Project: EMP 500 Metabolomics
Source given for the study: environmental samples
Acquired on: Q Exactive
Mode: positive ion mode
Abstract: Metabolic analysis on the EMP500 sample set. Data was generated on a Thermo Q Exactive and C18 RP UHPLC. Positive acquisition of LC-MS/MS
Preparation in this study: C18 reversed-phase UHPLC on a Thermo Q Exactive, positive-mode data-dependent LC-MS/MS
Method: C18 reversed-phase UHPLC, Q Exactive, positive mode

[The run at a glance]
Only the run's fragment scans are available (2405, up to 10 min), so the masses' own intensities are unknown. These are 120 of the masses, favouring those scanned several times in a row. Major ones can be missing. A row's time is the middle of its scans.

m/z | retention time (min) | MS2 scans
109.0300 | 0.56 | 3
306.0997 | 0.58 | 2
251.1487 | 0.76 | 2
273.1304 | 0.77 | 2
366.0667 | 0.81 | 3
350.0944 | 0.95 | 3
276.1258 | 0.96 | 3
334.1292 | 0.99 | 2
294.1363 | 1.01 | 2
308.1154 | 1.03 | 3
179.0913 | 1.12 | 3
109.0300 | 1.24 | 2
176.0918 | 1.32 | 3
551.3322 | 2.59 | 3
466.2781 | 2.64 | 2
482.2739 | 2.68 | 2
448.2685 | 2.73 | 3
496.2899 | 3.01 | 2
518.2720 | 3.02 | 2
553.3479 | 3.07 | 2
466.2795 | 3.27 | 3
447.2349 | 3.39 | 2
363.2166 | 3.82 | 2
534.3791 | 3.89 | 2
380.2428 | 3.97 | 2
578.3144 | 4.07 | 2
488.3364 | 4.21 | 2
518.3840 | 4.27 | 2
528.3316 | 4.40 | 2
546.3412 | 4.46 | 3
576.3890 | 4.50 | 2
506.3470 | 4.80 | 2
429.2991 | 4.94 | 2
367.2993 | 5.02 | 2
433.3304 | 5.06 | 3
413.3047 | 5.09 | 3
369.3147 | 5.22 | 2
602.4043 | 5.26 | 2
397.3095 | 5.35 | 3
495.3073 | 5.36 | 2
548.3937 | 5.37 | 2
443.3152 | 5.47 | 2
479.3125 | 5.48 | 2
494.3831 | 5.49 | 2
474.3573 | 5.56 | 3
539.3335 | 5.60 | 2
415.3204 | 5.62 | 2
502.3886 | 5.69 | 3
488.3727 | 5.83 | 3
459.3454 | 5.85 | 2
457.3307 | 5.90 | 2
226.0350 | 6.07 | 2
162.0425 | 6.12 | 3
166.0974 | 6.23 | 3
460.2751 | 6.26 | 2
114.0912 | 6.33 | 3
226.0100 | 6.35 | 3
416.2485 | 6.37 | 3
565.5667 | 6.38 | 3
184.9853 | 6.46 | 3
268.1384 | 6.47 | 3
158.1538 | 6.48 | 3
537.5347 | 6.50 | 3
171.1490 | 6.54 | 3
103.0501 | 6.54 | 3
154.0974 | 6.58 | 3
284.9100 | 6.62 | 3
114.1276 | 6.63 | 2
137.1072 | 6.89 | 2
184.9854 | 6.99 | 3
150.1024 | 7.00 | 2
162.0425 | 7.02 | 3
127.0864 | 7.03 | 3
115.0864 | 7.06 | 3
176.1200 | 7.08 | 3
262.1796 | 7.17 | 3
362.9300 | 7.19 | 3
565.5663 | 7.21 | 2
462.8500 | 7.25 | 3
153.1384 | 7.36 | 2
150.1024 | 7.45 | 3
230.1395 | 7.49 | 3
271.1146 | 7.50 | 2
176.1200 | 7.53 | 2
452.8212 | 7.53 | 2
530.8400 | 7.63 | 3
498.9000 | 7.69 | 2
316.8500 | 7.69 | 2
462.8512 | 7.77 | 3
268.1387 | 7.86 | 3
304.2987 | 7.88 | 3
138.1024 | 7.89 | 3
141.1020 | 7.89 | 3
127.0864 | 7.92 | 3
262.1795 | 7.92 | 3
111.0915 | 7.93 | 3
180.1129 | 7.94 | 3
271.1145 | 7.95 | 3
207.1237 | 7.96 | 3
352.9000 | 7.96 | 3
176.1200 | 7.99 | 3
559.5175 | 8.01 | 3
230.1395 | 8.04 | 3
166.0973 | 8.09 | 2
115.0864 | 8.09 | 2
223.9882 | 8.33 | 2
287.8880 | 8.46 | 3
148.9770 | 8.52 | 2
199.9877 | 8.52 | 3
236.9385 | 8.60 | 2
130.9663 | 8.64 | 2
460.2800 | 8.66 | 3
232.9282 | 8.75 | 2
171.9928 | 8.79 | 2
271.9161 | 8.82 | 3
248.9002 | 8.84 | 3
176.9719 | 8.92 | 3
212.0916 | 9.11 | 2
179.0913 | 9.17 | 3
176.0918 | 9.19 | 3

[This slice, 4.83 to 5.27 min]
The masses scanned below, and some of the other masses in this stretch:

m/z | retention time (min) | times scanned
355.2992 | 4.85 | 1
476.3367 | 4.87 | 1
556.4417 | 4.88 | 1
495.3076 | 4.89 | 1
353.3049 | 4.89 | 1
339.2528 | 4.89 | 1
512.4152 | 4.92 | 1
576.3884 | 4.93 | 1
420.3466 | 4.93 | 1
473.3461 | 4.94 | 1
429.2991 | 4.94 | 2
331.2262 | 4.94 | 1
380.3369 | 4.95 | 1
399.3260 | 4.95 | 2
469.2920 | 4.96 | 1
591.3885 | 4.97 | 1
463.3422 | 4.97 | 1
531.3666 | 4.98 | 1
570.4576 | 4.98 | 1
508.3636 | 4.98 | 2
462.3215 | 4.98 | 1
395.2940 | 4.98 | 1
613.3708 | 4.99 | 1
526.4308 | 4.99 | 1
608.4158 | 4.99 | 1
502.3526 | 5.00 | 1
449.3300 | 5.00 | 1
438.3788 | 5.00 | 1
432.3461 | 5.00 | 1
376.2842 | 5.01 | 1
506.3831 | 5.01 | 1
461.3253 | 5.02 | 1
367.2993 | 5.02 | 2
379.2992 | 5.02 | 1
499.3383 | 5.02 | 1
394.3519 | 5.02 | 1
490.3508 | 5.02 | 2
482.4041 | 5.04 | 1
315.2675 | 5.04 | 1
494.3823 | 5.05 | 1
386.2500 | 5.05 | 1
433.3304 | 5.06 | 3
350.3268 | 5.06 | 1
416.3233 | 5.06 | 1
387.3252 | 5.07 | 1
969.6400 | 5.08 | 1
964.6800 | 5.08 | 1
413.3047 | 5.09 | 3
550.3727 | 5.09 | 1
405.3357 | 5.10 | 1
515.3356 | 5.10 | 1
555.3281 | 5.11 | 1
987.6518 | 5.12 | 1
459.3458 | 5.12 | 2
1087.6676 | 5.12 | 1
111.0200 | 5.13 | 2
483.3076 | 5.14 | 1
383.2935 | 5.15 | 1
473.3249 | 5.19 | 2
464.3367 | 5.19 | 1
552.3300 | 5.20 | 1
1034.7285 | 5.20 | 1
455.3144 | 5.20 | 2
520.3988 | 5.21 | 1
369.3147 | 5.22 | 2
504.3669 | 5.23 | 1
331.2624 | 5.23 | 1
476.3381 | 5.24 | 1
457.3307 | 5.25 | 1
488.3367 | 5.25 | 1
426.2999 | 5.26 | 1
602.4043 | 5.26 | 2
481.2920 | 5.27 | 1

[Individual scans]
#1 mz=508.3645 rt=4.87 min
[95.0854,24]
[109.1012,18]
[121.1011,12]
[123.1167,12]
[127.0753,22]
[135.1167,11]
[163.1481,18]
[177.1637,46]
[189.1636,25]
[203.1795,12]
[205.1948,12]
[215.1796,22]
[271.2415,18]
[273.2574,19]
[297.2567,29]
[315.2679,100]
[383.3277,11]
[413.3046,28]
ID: Low-mass fragments fit 163.1481 C12H19+, 135.1167 C10H15+, 127.0753 C7H11O2+, 123.1167 C9H15+, 121.1011 C9H13+, 109.1012 C8H13+, 95.0854 C7H11+. Tentative formulas, best first: C29H50NO6+, score 0.28.

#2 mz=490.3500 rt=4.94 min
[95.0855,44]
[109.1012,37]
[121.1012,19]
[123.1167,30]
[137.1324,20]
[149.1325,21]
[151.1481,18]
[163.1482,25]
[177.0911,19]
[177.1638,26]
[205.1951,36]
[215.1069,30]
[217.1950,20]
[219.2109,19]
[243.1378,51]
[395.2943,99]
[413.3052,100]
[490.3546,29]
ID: Likely formula C29H44O5 ([M+NH4]+, ion C29H48NO5+). Confidence 0.99. Class: Prenol lipids.
Peak assignments: m/z 490.3546 precursor | m/z 413.3052 C27H41O3+ (C2H7NO2 lost) | m/z 395.2943 C27H39O2+ | m/z 243.1378 C16H19O2+ | m/z 219.2109 C16H27+ | m/z 217.1950 C16H25+ | m/z 215.1069 C14H15O2+ | m/z 205.1951 C15H25+ | m/z 177.1638 C13H21+ | m/z 177.0911 C11H13O2+ | m/z 163.1482 C12H19+ | m/z 151.1481 C11H19+ | m/z 149.1325 C11H17+ | m/z 137.1324 C10H17+ | m/z 123.1167 C9H15+ | m/z 121.1012 C9H13+ | m/z 109.1012 C8H13+ | m/z 95.0855 C7H11+

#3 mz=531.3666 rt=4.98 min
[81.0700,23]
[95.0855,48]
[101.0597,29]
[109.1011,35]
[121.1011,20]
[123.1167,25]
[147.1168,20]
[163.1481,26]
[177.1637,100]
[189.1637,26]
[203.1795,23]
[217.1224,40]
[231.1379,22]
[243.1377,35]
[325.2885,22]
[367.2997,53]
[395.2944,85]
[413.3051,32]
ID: Tentatively Phyllactone A, CCC(O)CC(=O)OC1CC2C3(C)CCCC(C)(CC)C3CCC2(C)C2CC(O)C3=C(C(=O)OC3C)C12C or a related isomer (C32H50O6, [M+H]+). Confidence 0.50.
Peak assignments: m/z 413.3051 C27H41O3+ | m/z 395.2944 C27H39O2+ | m/z 367.2997 C26H39O+ | m/z 325.2885 C24H37+ | m/z 243.1377 C16H19O2+ | m/z 231.1379 C15H19O2+ | m/z 217.1224 C14H17O2+ | m/z 203.1795 C15H23+ | m/z 189.1637 C14H21+ | m/z 177.1637 C13H21+ | m/z 163.1481 C12H19+ | m/z 147.1168 C11H15+ | m/z 123.1167 C9H15+ | m/z 121.1011 C9H13+ | m/z 109.1011 C8H13+ | m/z 101.0597 C5H9O2+ | m/z 95.0855 C7H11+ | m/z 81.0700 C6H9+
Chance of each structure for C32H50O6 [M+H]+: Phyllactone A, CCC(O)CC(=O)OC1CC2C3(C)CCCC(C)(CC)C3CCC2(C)C2CC(O)C3=C(C(=O)OC3C)C12C: 18% | not listed: 82%

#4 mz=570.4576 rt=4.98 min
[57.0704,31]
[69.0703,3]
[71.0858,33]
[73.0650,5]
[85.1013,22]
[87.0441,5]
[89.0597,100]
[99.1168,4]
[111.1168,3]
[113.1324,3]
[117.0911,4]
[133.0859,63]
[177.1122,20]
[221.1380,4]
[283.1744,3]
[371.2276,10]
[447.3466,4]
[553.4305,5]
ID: Tentatively CCCCCCCCCCCCCOCCOCCOCCOCCOCCOCCOCCOCCO or a related isomer (C29H60O9, [M+NH4]+). Confidence 0.52.
Peak assignments: m/z 553.4305 C29H61O9+ (NH3 lost) | m/z 371.2276 C16H35O9+ | m/z 177.1122 C8H17O4+ | m/z 133.0859 C6H13O3+ | m/z 117.0911 C6H13O2+ | m/z 89.0597 C4H9O2+ | m/z 87.0441 C4H7O2+ | m/z 85.1013 C6H13+ | m/z 73.0650 C4H9O+ | m/z 71.0858 C5H11+ | m/z 57.0704 C4H9+
Chance of each structure for C29H60O9 [M+NH4]+: CCCCCCCCCCCCCOCCOCCOCCOCCOCCOCCOCCOCCO: 41% | CC(C)CCCCCCCCCCOCCOCCOCCOCCOCCOCCOCCOCCO: 10% | not listed: 49%

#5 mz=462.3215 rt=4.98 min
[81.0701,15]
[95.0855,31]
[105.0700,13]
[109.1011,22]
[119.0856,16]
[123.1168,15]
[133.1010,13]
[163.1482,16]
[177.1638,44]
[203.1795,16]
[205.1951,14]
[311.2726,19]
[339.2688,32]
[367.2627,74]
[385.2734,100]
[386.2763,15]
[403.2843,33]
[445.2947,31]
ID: The ion is C27H44NO5+. Confidence 1.00.
Peak assignments: m/z 445.2947 C27H41O5+ (NH3 lost) | m/z 403.2843 C25H39O4+ (C2H5NO lost) | m/z 385.2734 C25H37O3+ (C2H7NO2 lost) | m/z 367.2627 C25H35O2+ | m/z 339.2688 C24H35O+ | m/z 311.2726 C23H35+ | m/z 205.1951 C15H25+ | m/z 203.1795 C15H23+ | m/z 177.1638 C13H21+ | m/z 163.1482 C12H19+ | m/z 133.1010 C10H13+ | m/z 123.1168 C9H15+ | m/z 119.0856 C9H11+ | m/z 109.1011 C8H13+ | m/z 105.0700 C8H9+ | m/z 95.0855 C7H11+ | m/z 81.0701 C6H9+

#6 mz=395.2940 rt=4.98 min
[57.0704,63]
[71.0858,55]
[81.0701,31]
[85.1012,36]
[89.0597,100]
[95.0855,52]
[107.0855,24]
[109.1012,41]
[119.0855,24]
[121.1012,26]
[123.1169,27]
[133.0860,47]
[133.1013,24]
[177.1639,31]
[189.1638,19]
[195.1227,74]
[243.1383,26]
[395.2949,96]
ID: The ion is C27H39O2+. Confidence 0.93.
Peak assignments: m/z 395.2949 precursor | m/z 243.1383 C16H19O2+ | m/z 189.1638 C14H21+ | m/z 177.1639 C13H21+ | m/z 133.1013 C10H13+ | m/z 123.1169 C9H15+ | m/z 121.1012 C9H13+ | m/z 119.0855 C9H11+ | m/z 109.1012 C8H13+ | m/z 107.0855 C8H11+ | m/z 95.0855 C7H11+ | m/z 85.1012 C6H13+ | m/z 81.0701 C6H9+ | m/z 71.0858 C5H11+ | m/z 57.0704 C4H9+

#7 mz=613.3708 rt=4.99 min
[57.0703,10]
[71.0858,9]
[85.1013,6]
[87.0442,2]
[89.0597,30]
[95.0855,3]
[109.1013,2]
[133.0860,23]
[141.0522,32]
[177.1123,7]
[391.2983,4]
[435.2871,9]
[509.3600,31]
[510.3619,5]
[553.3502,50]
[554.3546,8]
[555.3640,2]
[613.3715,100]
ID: Likely formula C34H54O8 ([M+Na]+, ion C34H54NaO8+). Confidence 1.00.
Peak assignments: m/z 613.3715 precursor | m/z 555.3640 C32H52NaO6+ (C2H2O2 lost) | m/z 553.3502 C32H50NaO6+ (C2H4O2 lost) | m/z 435.2871 C27H40NaO3+ | m/z 141.0522 C5H10NaO3+ | m/z 109.1013 C8H13+ | m/z 95.0855 C7H11+ | m/z 87.0442 C4H7O2+ | m/z 85.1013 C6H13+ | m/z 71.0858 C5H11+ | m/z 57.0703 C4H9+

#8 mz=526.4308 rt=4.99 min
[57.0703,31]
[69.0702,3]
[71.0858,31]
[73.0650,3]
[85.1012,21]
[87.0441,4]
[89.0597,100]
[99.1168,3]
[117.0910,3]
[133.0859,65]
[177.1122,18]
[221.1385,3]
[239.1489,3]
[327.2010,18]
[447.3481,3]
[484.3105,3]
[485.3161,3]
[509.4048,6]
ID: Tentatively CCCCCCCCCCCCCOCCOCCOCCOCCOCCOCCOCCO or a related isomer (C27H56O8, [M+NH4]+). Confidence 0.69. Class: Organooxygen compounds.
Peak assignments: m/z 509.4048 C27H57O8+ (NH3 lost) | m/z 327.2010 C14H31O8+ | m/z 85.1012 C6H13+ | m/z 71.0858 C5H11+ | m/z 57.0703 C4H9+

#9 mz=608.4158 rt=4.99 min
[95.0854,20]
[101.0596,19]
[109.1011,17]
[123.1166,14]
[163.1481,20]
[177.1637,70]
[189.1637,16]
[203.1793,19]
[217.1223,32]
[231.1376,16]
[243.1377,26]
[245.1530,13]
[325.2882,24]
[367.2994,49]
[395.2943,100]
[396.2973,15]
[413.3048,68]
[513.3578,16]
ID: Appears at about the same time as scan 7, and together they fit one molecule, C34H54O8, as [M+Na]+ there and [M+NH4]+ here. The ion is then C34H58NO8+.
Peak assignments: m/z 513.3578 C32H49O5+ | m/z 413.3048 C27H41O3+ | m/z 367.2994 C26H39O+ | m/z 325.2882 C24H37+ | m/z 245.1530 C16H21O2+ | m/z 243.1377 C16H19O2+ | m/z 231.1376 C15H19O2+ | m/z 217.1223 C14H17O2+ | m/z 203.1793 C15H23+ | m/z 189.1637 C14H21+ | m/z 177.1637 C13H21+ | m/z 163.1481 C12H19+ | m/z 123.1166 C9H15+ | m/z 109.1011 C8H13+ | m/z 101.0596 C5H9O2+ | m/z 95.0854 C7H11+

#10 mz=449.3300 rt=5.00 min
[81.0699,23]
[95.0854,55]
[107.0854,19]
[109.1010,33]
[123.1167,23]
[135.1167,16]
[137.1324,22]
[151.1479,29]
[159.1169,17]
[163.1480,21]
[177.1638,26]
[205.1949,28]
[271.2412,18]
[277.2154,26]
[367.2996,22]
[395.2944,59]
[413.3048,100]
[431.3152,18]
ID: Low-mass fragments fit 163.1480 C12H19+, 159.1169 C12H15+, 151.1479 C11H19+, 137.1324 C10H17+, 135.1167 C10H15+, 123.1167 C9H15+, 109.1010 C8H13+, 107.0854 C8H11+, 95.0854 C7H11+, 81.0699 C6H9+.

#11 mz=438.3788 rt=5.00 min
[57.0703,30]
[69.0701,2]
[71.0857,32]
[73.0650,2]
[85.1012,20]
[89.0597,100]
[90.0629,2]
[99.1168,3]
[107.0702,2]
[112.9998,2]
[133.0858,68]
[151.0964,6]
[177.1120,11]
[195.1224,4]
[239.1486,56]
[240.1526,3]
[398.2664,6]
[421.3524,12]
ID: Likely formula C23H48O6 ([M+NH4]+, ion C23H52NO6+). Confidence 0.90.
Peak assignments: m/z 421.3524 C23H49O6+ (NH3 lost) | m/z 239.1486 C10H23O6+ | m/z 195.1224 C8H19O5+ | m/z 151.0964 C6H15O4+ | m/z 85.1012 C6H13+ | m/z 71.0857 C5H11+ | m/z 57.0703 C4H9+

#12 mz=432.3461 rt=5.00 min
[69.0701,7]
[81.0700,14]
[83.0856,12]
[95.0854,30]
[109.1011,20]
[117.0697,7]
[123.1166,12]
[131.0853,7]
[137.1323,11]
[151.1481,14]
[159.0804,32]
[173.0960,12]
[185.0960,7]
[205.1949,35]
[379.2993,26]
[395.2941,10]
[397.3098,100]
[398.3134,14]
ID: Likely formula C27H42O3 ([M+NH4]+, ion C27H46NO3+). Confidence 0.98.
Peak assignments: m/z 397.3098 C27H41O2+ (H2O + NH3 lost) | m/z 379.2993 C27H39O+ (2 H2O + NH3 lost) | m/z 205.1949 C15H25+ | m/z 185.0960 C13H13O+ | m/z 173.0960 C12H13O+ | m/z 159.0804 C11H11O+ | m/z 151.1481 C11H19+ | m/z 137.1323 C10H17+ | m/z 131.0853 C10H11+ | m/z 123.1166 C9H15+ | m/z 117.0697 C9H9+ | m/z 109.1011 C8H13+ | m/z 95.0854 C7H11+ | m/z 83.0856 C6H11+ | m/z 81.0700 C6H9+ | m/z 69.0701 C5H9+

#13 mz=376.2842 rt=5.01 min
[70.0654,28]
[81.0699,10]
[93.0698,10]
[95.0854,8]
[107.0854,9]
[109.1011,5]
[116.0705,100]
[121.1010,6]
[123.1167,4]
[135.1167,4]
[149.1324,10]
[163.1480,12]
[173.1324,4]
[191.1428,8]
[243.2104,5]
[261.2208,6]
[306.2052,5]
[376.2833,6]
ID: Level 3: related to FA 18:3 amide of norvaline, with -H2 (-2.0157 Da). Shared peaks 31, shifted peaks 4. That gives C23H37NO3 ([M+H]+). Probably two fewer hydrogens (one more ring or double bond); the site is not known. The formula is firmer than the structure.
Peak assignments: m/z 376.2833 precursor | m/z 261.2208 C18H29O+ | m/z 243.2104 C18H27+ | m/z 173.1324 C13H17+ | m/z 163.1480 C12H19+ | m/z 149.1324 C11H17+ | m/z 135.1167 C10H15+ | m/z 123.1167 C9H15+ | m/z 121.1010 C9H13+ | m/z 116.0705 C5H10NO2+ | m/z 109.1011 C8H13+ | m/z 107.0854 C8H11+ | m/z 95.0854 C7H11+ | m/z 93.0698 C7H9+ | m/z 81.0699 C6H9+ | m/z 70.0654 C4H8N+

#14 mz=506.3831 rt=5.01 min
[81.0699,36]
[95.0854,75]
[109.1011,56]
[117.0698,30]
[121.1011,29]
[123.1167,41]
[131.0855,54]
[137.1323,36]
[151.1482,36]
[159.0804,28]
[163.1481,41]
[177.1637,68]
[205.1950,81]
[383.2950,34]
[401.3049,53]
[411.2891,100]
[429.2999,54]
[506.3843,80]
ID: Likely formula C30H48O5 ([M+NH4]+, ion C30H52NO5+). Confidence 0.91.
Peak assignments: m/z 506.3843 precursor | m/z 429.2999 C27H41O4+ | m/z 411.2891 C27H39O3+ | m/z 401.3049 C26H41O3+ | m/z 205.1950 C15H25+ | m/z 177.1637 C13H21+ | m/z 163.1481 C12H19+ | m/z 159.0804 C11H11O+ | m/z 151.1482 C11H19+ | m/z 137.1323 C10H17+ | m/z 131.0855 C10H11+ | m/z 123.1167 C9H15+ | m/z 121.1011 C9H13+ | m/z 117.0698 C9H9+ | m/z 109.1011 C8H13+ | m/z 95.0854 C7H11+ | m/z 81.0699 C6H9+

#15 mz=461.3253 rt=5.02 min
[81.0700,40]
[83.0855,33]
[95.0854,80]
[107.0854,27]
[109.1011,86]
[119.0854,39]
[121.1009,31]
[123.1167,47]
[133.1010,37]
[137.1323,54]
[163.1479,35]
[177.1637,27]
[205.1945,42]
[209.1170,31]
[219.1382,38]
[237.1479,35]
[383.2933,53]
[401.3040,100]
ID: Likely formula C28H44O5 ([M+H]+, ion C28H45O5+). Confidence 0.83.
Peak assignments: m/z 401.3040 C26H41O3+ (C2H4O2 lost) | m/z 383.2933 C26H39O2+ (C2H6O3 lost) | m/z 237.1479 C14H21O3+ | m/z 219.1382 C14H19O2+ | m/z 209.1170 C12H17O3+ | m/z 205.1945 C15H25+ | m/z 177.1637 C13H21+ | m/z 163.1479 C12H19+ | m/z 137.1323 C10H17+ | m/z 133.1010 C10H13+ | m/z 123.1167 C9H15+ | m/z 121.1009 C9H13+ | m/z 119.0854 C9H11+ | m/z 109.1011 C8H13+ | m/z 107.0854 C8H11+ | m/z 95.0854 C7H11+ | m/z 83.0855 C6H11+ | m/z 81.0700 C6H9+

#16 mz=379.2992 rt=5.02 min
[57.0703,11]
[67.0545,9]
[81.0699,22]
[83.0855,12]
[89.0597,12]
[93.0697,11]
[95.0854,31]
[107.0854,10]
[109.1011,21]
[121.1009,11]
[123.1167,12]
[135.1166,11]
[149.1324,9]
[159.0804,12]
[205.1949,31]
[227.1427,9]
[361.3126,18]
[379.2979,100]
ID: Appears at about the same time as scan 12, and together they fit one molecule, C27H42O3, as [M+NH4]+ there and [M+H-2H2O]+ here. The ion is then C27H39O+.
Peak assignments: m/z 379.2979 precursor | m/z 227.1427 C16H19O+ | m/z 205.1949 C15H25+ | m/z 159.0804 C11H11O+ | m/z 149.1324 C11H17+ | m/z 135.1166 C10H15+ | m/z 123.1167 C9H15+ | m/z 121.1009 C9H13+ | m/z 109.1011 C8H13+ | m/z 107.0854 C8H11+ | m/z 95.0854 C7H11+ | m/z 93.0697 C7H9+ | m/z 83.0855 C6H11+ | m/z 81.0699 C6H9+ | m/z 67.0545 C5H7+ | m/z 57.0703 C4H9+

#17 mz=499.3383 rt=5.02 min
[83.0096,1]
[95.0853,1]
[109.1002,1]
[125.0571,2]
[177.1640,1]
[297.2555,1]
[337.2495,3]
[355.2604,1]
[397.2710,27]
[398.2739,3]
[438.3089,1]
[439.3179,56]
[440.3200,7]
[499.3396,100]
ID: Likely formula C29H48O5 ([M+Na]+, ion C29H48NaO5+). Confidence 0.99.
Peak assignments: m/z 499.3396 precursor | m/z 439.3179 C27H44NaO3+ (C2H4O2 lost) | m/z 397.2710 C24H38NaO3+ | m/z 337.2495 C22H34NaO+

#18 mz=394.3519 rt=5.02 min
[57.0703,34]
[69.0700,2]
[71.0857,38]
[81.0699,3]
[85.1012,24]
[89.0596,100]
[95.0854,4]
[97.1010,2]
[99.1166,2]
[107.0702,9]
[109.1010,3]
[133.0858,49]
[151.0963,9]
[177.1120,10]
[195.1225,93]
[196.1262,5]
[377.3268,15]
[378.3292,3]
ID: Likely formula C21H44O5 ([M+NH4]+, ion C21H48NO5+). Confidence 0.99. Class: Organooxygen compounds.
Peak assignments: m/z 377.3268 C21H45O5+ (NH3 lost) | m/z 195.1225 C8H19O5+ | m/z 151.0963 C6H15O4+ | m/z 107.0702 C4H11O3+ | m/z 95.0854 C7H11+ | m/z 85.1012 C6H13+ | m/z 71.0857 C5H11+ | m/z 57.0703 C4H9+

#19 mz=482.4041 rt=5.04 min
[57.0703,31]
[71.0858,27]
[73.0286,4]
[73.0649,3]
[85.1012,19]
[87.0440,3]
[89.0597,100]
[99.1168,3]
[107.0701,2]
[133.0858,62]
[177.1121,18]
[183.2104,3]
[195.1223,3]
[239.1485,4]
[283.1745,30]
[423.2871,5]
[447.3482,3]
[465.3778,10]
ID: Likely formula C25H52O7 ([M+NH4]+, ion C25H56NO7+). Confidence 1.00.
Peak assignments: m/z 465.3778 C25H53O7+ (NH3 lost) | m/z 283.1745 C12H27O7+ | m/z 85.1012 C6H13+ | m/z 71.0858 C5H11+ | m/z 57.0703 C4H9+

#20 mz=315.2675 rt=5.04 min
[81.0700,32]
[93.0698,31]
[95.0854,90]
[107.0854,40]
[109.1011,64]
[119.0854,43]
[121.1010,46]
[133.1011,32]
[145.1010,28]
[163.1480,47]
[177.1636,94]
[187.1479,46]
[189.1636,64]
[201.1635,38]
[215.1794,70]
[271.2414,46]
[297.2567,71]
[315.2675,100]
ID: The ion is C22H35O+. Confidence 1.00.
Peak assignments: m/z 315.2675 precursor | m/z 297.2567 C22H33+ (H2O lost) | m/z 271.2414 C20H31+ (C2H4O lost) | m/z 215.1794 C16H23+ | m/z 201.1635 C15H21+ | m/z 189.1636 C14H21+ | m/z 187.1479 C14H19+ | m/z 177.1636 C13H21+ | m/z 163.1480 C12H19+ | m/z 145.1010 C11H13+ | m/z 133.1011 C10H13+ | m/z 121.1010 C9H13+ | m/z 119.0854 C9H11+ | m/z 109.1011 C8H13+ | m/z 107.0854 C8H11+ | m/z 95.0854 C7H11+ | m/z 93.0698 C7H9+ | m/z 81.0700 C6H9+

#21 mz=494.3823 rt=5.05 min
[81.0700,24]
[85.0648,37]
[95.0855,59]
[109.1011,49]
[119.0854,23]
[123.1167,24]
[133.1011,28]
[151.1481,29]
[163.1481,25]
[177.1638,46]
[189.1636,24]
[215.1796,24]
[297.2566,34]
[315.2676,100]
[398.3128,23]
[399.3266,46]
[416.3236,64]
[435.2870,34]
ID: Elutes with scan 17, and the two masses fit one molecule, C29H48O5, as [M+Na]+ there and [M+NH4]+ here. From this scan alone: Low-mass fragments fit 163.1481 C12H19+, 151.1481 C11H19+, 133.1011 C10H13+, 123.1167 C9H15+, 119.0854 C9H11+, 109.1011 C8H13+, 95.0855 C7H11+, 85.0648 C5H9O+, 81.0700 C6H9+.

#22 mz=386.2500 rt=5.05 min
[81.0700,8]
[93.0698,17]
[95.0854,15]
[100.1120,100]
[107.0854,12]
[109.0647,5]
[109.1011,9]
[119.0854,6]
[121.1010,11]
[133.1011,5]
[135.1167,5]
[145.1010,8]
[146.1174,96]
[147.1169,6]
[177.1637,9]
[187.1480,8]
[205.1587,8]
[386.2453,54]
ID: Low-mass fragments fit 147.1169 C11H15+, 146.1174 C7H16NO2+, 145.1010 C11H13+, 135.1167 C10H15+, 133.1011 C10H13+, 121.1010 C9H13+, 119.0854 C9H11+, 109.1011 C8H13+, 107.0854 C8H11+, 100.1120 C6H14N+, 95.0854 C7H11+, 93.0698 C7H9+, 81.0700 C6H9+.

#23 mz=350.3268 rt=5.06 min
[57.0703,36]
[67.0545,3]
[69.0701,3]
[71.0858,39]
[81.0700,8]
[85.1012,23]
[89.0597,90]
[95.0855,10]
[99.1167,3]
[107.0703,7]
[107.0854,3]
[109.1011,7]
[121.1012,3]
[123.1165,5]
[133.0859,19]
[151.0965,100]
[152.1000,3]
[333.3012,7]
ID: Tentatively 2-[2-(2-tridecoxyethoxy)ethoxy]ethanol, CCCCCCCCCCCCCOCCOCCOCCO or a related isomer (C19H40O4, [M+NH4]+). Confidence 0.57.
Peak assignments: m/z 333.3012 C19H41O4+ (NH3 lost) | m/z 151.0965 C6H15O4+ | m/z 123.1165 C9H15+ | m/z 109.1011 C8H13+ | m/z 107.0703 C4H11O3+ | m/z 95.0855 C7H11+ | m/z 85.1012 C6H13+ | m/z 81.0700 C6H9+ | m/z 71.0858 C5H11+ | m/z 57.0703 C4H9+

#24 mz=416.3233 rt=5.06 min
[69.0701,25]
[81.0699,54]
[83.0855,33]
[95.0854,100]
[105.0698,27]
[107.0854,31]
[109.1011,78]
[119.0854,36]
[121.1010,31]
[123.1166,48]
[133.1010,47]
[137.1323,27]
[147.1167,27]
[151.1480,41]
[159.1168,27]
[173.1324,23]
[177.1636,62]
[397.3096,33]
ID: Ion formula probably C27H43O3+. The selected precursor is its M+1 isotope peak. Confidence 0.81.

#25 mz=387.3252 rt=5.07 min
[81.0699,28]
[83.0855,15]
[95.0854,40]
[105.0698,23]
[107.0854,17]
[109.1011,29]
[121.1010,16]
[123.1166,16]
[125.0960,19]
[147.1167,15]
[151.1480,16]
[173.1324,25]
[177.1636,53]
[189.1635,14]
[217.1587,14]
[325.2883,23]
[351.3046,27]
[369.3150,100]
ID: The ion is C26H43O2+. Confidence 1.00.
Peak assignments: m/z 369.3150 C26H41O+ (H2O lost) | m/z 351.3046 C26H39+ (2 H2O lost) | m/z 325.2883 C24H37+ (C2H6O2 lost) | m/z 217.1587 C15H21O+ | m/z 189.1635 C14H21+ | m/z 177.1636 C13H21+ | m/z 173.1324 C13H17+ | m/z 151.1480 C11H19+ | m/z 147.1167 C11H15+ | m/z 125.0960 C8H13O+ | m/z 123.1166 C9H15+ | m/z 121.1010 C9H13+ | m/z 109.1011 C8H13+ | m/z 107.0854 C8H11+ | m/z 105.0698 C8H9+ | m/z 95.0854 C7H11+ | m/z 83.0855 C6H11+ | m/z 81.0699 C6H9+

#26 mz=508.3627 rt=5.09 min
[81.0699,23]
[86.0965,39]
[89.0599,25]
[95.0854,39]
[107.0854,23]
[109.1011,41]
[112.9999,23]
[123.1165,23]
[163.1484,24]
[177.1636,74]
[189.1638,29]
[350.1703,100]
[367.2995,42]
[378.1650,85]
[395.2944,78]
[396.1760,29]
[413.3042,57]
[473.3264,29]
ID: Ion formula probably C29H50NO6+. Confidence 0.58.
Peak assignments: m/z 473.3264 C29H45O5+ (H2O + NH3 lost) | m/z 413.3042 C27H41O3+ | m/z 395.2944 C27H39O2+ | m/z 367.2995 C26H39O+ | m/z 189.1638 C14H21+ | m/z 177.1636 C13H21+ | m/z 163.1484 C12H19+ | m/z 123.1165 C9H15+ | m/z 109.1011 C8H13+ | m/z 107.0854 C8H11+ | m/z 95.0854 C7H11+ | m/z 81.0699 C6H9+

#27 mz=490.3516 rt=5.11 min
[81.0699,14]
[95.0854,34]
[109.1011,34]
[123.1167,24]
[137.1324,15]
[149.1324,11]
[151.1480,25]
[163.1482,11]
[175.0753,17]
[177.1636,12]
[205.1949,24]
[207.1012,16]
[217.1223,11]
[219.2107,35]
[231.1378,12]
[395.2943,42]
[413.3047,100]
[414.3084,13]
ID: Likely formula C29H44O5 ([M+NH4]+, ion C29H48NO5+). Confidence 0.99.
Peak assignments: m/z 413.3047 C27H41O3+ (C2H7NO2 lost) | m/z 395.2943 C27H39O2+ | m/z 231.1378 C15H19O2+ | m/z 219.2107 C16H27+ | m/z 217.1223 C14H17O2+ | m/z 207.1012 C12H15O3+ | m/z 205.1949 C15H25+ | m/z 177.1636 C13H21+ | m/z 175.0753 C11H11O2+ | m/z 163.1482 C12H19+ | m/z 151.1480 C11H19+ | m/z 149.1324 C11H17+ | m/z 137.1324 C10H17+ | m/z 123.1167 C9H15+ | m/z 109.1011 C8H13+ | m/z 95.0854 C7H11+ | m/z 81.0699 C6H9+

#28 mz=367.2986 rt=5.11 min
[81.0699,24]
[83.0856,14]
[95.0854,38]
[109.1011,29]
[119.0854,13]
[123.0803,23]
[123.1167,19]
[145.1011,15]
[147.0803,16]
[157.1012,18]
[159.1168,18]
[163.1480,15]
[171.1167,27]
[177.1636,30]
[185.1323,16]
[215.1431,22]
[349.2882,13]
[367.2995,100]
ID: The ion is C26H39O+. Confidence 0.92.
Peak assignments: m/z 367.2995 precursor | m/z 349.2882 C26H37+ (H2O lost) | m/z 215.1431 C15H19O+ | m/z 185.1323 C14H17+ | m/z 177.1636 C13H21+ | m/z 171.1167 C13H15+ | m/z 163.1480 C12H19+ | m/z 159.1168 C12H15+ | m/z 157.1012 C12H13+ | m/z 147.0803 C10H11O+ | m/z 145.1011 C11H13+ | m/z 123.1167 C9H15+ | m/z 123.0803 C8H11O+ | m/z 119.0854 C9H11+ | m/z 109.1011 C8H13+ | m/z 95.0854 C7H11+ | m/z 83.0856 C6H11+ | m/z 81.0699 C6H9+

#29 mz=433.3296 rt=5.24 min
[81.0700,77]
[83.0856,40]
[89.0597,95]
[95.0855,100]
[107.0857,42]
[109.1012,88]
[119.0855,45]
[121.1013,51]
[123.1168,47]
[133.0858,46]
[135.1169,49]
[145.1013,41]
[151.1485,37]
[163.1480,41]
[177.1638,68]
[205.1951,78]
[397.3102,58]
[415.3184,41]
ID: The ion is C27H45O4+. Confidence 1.00.
Peak assignments: m/z 415.3184 C27H43O3+ (H2O lost) | m/z 397.3102 C27H41O2+ (2 H2O lost) | m/z 205.1951 C15H25+ | m/z 177.1638 C13H21+ | m/z 163.1480 C12H19+ | m/z 151.1485 C11H19+ | m/z 145.1013 C11H13+ | m/z 135.1169 C10H15+ | m/z 123.1168 C9H15+ | m/z 121.1013 C9H13+ | m/z 119.0855 C9H11+ | m/z 109.1012 C8H13+ | m/z 107.0857 C8H11+ | m/z 95.0855 C7H11+ | m/z 83.0856 C6H11+ | m/z 81.0700 C6H9+

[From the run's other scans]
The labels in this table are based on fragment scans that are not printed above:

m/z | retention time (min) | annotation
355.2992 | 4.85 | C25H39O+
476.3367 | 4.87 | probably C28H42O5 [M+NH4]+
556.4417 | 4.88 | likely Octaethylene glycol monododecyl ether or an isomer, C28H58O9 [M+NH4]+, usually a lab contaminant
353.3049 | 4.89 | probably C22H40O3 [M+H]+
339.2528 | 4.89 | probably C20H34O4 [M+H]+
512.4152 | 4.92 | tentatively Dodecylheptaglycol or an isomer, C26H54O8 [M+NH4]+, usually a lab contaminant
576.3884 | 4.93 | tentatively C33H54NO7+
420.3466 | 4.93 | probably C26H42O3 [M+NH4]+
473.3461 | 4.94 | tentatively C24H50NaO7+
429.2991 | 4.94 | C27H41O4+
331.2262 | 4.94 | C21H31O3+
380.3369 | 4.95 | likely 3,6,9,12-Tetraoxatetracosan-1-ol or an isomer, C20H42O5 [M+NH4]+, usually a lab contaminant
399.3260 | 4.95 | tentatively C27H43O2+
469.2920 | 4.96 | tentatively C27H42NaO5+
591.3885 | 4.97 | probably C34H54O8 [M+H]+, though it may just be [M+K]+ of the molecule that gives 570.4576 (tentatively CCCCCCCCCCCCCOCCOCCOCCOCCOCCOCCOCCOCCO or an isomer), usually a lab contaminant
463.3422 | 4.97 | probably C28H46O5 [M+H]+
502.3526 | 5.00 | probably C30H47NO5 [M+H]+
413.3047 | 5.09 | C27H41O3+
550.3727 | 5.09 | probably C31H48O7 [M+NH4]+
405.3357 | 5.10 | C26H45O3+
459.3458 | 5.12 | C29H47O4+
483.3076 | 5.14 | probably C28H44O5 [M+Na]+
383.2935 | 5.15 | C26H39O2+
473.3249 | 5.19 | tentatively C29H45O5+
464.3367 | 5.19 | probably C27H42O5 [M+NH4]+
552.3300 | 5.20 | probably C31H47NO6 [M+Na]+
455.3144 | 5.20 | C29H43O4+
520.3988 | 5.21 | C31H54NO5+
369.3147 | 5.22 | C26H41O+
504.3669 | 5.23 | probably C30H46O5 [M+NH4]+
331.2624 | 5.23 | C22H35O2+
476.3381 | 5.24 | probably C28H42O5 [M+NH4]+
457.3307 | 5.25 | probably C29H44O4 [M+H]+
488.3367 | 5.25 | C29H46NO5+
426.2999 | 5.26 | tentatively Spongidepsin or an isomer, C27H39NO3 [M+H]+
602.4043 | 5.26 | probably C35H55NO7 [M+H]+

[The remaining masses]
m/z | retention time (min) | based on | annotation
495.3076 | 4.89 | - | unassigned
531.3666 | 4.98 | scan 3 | tentatively Phyllactone A or an isomer, C32H50O6 [M+H]+
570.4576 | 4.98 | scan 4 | tentatively CCCCCCCCCCCCCOCCOCCOCCOCCOCCOCCOCCOCCO or an isomer, C29H60O9 [M+NH4]+, usually a lab contaminant
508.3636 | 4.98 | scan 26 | tentatively C29H50NO6+
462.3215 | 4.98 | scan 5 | C27H44NO5+
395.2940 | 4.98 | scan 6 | C27H39O2+
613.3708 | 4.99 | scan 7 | probably C34H54O8 [M+Na]+
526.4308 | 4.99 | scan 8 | tentatively CCCCCCCCCCCCCOCCOCCOCCOCCOCCOCCOCCO or an isomer, C27H56O8 [M+NH4]+, usually a lab contaminant
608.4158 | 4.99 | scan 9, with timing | probably [M+NH4]+ of the molecule that gives 613.3708 (C34H54O8)
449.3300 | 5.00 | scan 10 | unassigned
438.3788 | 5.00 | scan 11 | probably C23H48O6 [M+NH4]+, in a PEG-type series, so probably a contaminant
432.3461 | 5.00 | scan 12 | probably C27H42O3 [M+NH4]+
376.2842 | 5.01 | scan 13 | probably C23H37NO3 [M+H]+
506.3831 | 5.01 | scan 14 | probably C30H48O5 [M+NH4]+
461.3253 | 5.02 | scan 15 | probably C28H44O5 [M+H]+
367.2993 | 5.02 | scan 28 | C26H39O+
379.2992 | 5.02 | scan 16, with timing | probably [M+H-2H2O]+ of the molecule that gives 432.3461 (C27H42O3)
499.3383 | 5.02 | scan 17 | probably C29H48O5 [M+Na]+
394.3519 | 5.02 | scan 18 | probably C21H44O5 [M+NH4]+, in a PEG-type series, so probably a contaminant
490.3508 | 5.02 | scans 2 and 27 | probably C29H44O5 [M+NH4]+
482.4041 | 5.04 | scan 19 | probably C25H52O7 [M+NH4]+, in a PEG-type series, so probably a contaminant
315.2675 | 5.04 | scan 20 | C22H35O+
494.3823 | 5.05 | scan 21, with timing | probably [M+NH4]+ of the molecule that gives 499.3383 (C29H48O5)
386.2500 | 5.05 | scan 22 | unassigned
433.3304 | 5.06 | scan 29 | C27H45O4+
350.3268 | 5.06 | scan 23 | tentatively 2-[2-(2-tridecoxyethoxy)ethoxy]ethanol or an isomer, C19H40O4 [M+NH4]+, usually a lab contaminant
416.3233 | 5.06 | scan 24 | perhaps an isotope peak of C27H43O3+
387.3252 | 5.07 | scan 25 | C26H43O2+
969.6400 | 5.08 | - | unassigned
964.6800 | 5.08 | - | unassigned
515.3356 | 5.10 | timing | probably [M+H-H2O]+ of the molecule that gives 550.3727 (C31H48O7)
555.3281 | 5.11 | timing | probably [M+Na]+ of the molecule that gives 550.3727 (C31H48O7)
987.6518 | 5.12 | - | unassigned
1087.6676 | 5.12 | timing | probably [2M+Na]+ of the molecule that gives 550.3727 (C31H48O7)
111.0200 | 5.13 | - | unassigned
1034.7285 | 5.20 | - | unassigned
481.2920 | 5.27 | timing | probably [M+Na]+ of the molecule that gives 476.3381 (C28H42O5)

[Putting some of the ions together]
- At 4.99 min, 2 masses probably come from one molecule, C34H54O8: 613.3708 [M+Na]+ and 608.4158 [M+NH4]+.
- At 5.00 min, 2 masses probably come from one molecule, C27H42O3: 432.3461 [M+NH4]+ and 379.2992 [M+H-2H2O]+.
- At 5.02 min, 2 masses probably come from one molecule, C29H48O5: 499.3383 [M+Na]+ and 494.3823 [M+NH4]+.
- At 5.09 min, 4 masses probably come from one molecule, C31H48O7: 550.3727 [M+NH4]+, 555.3281 [M+Na]+, 515.3356 [M+H-H2O]+ and 1087.6676 [2M+Na]+.
- At 5.24 min, 2 masses probably come from one molecule, C28H42O5: 476.3381 [M+NH4]+ and 481.2920 [M+Na]+.